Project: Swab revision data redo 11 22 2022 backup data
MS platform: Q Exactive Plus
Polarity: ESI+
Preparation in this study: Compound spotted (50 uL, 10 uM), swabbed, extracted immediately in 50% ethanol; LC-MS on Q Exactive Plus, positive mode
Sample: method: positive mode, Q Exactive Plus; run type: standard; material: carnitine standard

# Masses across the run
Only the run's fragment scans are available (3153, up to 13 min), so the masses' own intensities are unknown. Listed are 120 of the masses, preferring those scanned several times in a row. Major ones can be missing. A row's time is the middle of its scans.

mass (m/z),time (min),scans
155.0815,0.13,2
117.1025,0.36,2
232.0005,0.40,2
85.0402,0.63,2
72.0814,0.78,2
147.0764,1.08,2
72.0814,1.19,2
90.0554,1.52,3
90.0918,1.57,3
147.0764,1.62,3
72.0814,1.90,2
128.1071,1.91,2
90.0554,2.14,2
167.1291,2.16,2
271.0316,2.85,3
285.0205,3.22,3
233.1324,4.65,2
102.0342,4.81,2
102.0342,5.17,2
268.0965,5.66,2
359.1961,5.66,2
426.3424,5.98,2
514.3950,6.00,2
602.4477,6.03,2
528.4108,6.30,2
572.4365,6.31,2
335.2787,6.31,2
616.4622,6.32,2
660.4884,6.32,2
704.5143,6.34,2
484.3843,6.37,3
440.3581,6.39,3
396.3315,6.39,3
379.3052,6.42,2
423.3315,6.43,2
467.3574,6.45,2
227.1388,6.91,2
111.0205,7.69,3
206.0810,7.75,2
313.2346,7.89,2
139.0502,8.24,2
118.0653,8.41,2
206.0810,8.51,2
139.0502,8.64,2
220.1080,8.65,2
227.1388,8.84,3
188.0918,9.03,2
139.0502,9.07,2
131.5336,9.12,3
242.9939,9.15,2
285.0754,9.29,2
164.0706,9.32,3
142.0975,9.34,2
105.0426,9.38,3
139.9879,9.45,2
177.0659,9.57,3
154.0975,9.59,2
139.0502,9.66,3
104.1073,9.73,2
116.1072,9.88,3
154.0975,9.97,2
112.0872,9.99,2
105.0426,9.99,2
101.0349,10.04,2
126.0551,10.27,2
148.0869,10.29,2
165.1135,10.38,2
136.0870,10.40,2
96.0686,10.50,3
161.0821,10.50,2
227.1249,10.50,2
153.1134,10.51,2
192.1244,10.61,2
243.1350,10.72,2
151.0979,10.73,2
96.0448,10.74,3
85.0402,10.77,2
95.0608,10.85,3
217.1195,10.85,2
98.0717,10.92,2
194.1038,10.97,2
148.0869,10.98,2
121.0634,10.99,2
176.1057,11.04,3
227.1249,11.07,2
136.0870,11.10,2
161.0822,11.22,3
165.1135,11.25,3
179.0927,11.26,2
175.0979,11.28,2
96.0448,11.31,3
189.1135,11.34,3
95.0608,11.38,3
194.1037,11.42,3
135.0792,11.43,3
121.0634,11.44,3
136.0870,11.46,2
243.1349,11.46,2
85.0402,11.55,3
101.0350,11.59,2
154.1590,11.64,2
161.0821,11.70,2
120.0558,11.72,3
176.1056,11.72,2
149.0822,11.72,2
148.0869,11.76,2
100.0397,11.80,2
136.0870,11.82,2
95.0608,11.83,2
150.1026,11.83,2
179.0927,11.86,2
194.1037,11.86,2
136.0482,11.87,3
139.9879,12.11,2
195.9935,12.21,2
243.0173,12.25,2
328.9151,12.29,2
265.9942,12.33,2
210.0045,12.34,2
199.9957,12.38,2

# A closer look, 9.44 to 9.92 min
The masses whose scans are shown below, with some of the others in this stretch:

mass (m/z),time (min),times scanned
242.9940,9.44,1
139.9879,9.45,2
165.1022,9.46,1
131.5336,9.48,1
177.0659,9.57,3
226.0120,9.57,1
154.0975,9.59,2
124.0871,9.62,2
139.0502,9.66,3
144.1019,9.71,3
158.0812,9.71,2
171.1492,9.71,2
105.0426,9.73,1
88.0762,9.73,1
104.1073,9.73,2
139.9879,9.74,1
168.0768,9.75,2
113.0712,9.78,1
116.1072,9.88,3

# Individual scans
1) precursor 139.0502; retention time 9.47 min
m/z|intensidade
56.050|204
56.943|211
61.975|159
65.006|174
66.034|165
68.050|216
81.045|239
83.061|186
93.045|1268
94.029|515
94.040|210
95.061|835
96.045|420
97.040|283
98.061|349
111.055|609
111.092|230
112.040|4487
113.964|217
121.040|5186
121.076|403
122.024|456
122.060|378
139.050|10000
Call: C6H7N2O2+; most likely C6H6N2O2 as [M+H]+. No structure assigned. (p = 0.77).
Chance of each structure for C6H6N2O2 [M+H]+:
- 2-aminonicotinic acid, Nc1ncccc1C(=O)O 0.15
- 6-aminonicotinic acid, Nc1ccc(C(=O)O)cn1 0.04
- not listed 0.81

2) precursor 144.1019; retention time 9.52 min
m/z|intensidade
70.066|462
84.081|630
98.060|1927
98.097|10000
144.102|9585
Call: Assigned product ions: 98.097 C6H12N+, 98.060 C5H8NO+, 84.081 C5H10N+. Ion formula C7H14NO2+; adduct and structure open. (p = 1.00)

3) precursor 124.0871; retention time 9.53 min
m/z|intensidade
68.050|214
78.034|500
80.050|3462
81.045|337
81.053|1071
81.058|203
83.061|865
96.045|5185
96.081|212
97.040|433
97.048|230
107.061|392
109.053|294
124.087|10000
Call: Fragment formulas: 107.061 C6H7N2+, 83.061 C4H7N2+, 80.050 C5H6N+, 78.034 C5H4N+. C6H10N3+; most likely C6H9N3 as [M+H]+. No structure assigned.

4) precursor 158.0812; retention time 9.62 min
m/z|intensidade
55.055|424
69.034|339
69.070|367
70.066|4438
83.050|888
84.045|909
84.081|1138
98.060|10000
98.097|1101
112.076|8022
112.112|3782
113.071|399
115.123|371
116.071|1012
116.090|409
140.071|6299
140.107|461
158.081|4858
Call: Fragments: 140.071 C7H10NO2+, 112.076 C6H10NO+, 98.060 C5H8NO+. Ion formula C7H12NO3+; adduct and structure open. (p = 1.00)

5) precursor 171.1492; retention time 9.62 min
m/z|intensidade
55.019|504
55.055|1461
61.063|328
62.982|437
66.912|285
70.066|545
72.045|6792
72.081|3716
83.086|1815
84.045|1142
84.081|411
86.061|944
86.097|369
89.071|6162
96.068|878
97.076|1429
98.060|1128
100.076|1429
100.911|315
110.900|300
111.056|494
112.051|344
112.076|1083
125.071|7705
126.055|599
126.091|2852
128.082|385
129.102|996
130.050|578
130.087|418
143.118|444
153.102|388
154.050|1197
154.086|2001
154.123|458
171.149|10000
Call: Neutral losses: C3H6 to 129.102, C2H7N to 126.091, C3H9N to 112.076. Peaks explained: 89.071 C3H9N2O+, 72.081 C4H10N+, 72.045 C3H6NO+. C9H19N2O+; most likely C9H18N2O as [M+H]+. No structure assigned. (p = 0.80)

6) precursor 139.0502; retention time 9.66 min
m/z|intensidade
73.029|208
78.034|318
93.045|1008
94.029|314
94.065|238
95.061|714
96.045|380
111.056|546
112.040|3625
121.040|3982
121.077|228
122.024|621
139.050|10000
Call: Assigned ions: 121.040 C6H5N2O+, 112.040 C5H6NO2+, 93.045 C5H5N2+. C6H7N2O2+; most likely C6H6N2O2 as [M+H]+. No structure assigned. (p = 0.76).
Chance of each structure for C6H6N2O2 [M+H]+:
- 2-aminonicotinic acid, Nc1ncccc1C(=O)O 0.15
- 6-aminonicotinic acid, Nc1ccc(C(=O)O)cn1 0.04
- not listed 0.81

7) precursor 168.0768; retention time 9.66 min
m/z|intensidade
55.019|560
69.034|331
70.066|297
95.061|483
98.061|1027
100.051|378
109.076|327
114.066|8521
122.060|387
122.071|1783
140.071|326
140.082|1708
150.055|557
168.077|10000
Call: Assigned product ions: 122.071 C6H8N3+, 114.066 C4H8N3O+. Ion formula C7H10N3O2+; adduct and structure open. (p = 0.98)

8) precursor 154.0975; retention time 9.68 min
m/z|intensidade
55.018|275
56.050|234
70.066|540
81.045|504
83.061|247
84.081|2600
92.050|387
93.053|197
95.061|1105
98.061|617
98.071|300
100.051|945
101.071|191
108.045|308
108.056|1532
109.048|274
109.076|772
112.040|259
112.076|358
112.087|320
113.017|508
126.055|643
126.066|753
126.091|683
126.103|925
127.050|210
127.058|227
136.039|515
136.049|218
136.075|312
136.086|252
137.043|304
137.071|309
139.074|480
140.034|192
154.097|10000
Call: Assigned product ions: 108.056 C5H6N3+, 95.061 C5H7N2+, 84.081 C5H10N+. C7H12N3O+; most likely C7H11N3O as [M+H]+. No structure assigned. (p = 0.78)

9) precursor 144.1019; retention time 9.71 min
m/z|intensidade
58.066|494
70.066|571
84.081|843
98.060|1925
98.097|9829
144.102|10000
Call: Fragments: 98.097 C6H12N+, 98.060 C5H8NO+. Ion formula C7H14NO2+; adduct and structure open. (p = 1.00)

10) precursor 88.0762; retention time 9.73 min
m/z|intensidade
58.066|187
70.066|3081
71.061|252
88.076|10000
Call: Peaks explained: 70.066 C4H8N+, 58.066 C3H8N+. C4H10NO+; most likely C4H9NO as [M+H]+. No structure assigned. (p = 0.92).
Chance of each structure for C4H9NO [M+H]+:
- 3-iminobutan-2-ol, CC(=N)C(C)O 0.06
- 4-iminobutan-2-ol, CC(O)CC=N 0.06
- 4-iminobutan-1-ol, N=CCCCO 0.05
- not listed 0.83

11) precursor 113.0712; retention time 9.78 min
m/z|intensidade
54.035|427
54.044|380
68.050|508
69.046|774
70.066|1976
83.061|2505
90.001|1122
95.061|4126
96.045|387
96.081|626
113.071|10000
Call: Assigned ions: 95.061 C5H7N2+, 83.061 C4H7N2+, 70.066 C4H8N+, 69.046 C3H5N2+, 68.050 C4H6N+, 54.035 C3H4N+. C5H9N2O+; most likely C5H8N2O as [M+H]+. No structure assigned. (p = 0.70).
Chance of each structure for C5H8N2O [M+H]+:
- 3-(2-oxoethylamino)propanenitrile, N#CCCNCC=O 0.12
- 2H-pyrimidin-1-ylmethanol, OCN1C=CC=NC1 0.09
- not listed 0.79

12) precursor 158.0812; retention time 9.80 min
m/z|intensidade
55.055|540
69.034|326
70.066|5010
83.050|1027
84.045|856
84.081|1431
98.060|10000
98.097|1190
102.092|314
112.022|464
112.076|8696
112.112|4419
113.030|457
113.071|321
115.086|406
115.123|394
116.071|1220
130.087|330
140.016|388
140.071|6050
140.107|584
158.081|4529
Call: Fragments: 140.071 C7H10NO2+, 112.076 C6H10NO+, 98.060 C5H8NO+, 70.066 C4H8N+. Ion formula C7H12NO3+; adduct and structure open. (p = 1.00)

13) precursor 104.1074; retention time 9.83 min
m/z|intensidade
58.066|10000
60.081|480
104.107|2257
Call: Fragment formulas: 60.081 C3H10N+, 58.066 C3H8N+. Ion formula C5H14NO+; adduct and structure open. (p = 1.00)

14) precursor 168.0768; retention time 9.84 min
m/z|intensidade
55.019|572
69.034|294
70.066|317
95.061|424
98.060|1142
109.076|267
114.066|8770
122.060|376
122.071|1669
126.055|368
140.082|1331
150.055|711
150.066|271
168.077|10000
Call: Peaks explained: 122.071 C6H8N3+, 114.066 C4H8N3O+. Ion formula C7H10N3O2+; adduct and structure open. (p = 0.98)

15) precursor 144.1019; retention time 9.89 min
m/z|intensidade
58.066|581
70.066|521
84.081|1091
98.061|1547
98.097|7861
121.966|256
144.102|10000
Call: Assigned product ions: 98.097 C6H12N+, 98.061 C5H8NO+, 84.081 C5H10N+, 70.066 C4H8N+, 58.066 C3H8N+. Ion formula C7H14NO2+; adduct and structure open. (p = 1.00)

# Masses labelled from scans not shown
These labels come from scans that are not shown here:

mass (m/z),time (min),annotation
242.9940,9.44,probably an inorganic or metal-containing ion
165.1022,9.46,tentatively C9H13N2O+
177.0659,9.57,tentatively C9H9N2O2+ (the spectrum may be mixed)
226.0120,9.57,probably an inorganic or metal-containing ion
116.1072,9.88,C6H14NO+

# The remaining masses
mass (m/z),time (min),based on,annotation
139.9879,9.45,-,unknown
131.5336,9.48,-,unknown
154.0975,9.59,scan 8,probably C7H11N3O [M+H]+
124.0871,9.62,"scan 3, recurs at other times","probably C6H9N3 [M+H]+ (perhaps background, or a peak's tail)"
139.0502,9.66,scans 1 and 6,probably C6H6N2O2 [M+H]+
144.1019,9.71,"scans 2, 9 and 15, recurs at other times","C7H14NO2+ (perhaps background, or a peak's tail)"
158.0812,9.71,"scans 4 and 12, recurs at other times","C7H12NO3+ (perhaps background, or a peak's tail)"
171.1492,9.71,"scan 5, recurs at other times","probably C9H18N2O [M+H]+ (perhaps background, or a peak's tail)"
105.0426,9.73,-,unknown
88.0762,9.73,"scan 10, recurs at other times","probably C4H9NO [M+H]+ (perhaps background, or a peak's tail)"
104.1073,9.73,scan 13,C5H14NO+
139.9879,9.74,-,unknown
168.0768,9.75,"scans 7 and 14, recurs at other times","C7H10N3O2+ (perhaps background, or a peak's tail)"
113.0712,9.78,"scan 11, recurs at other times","probably C5H8N2O [M+H]+ (perhaps background, or a peak's tail)"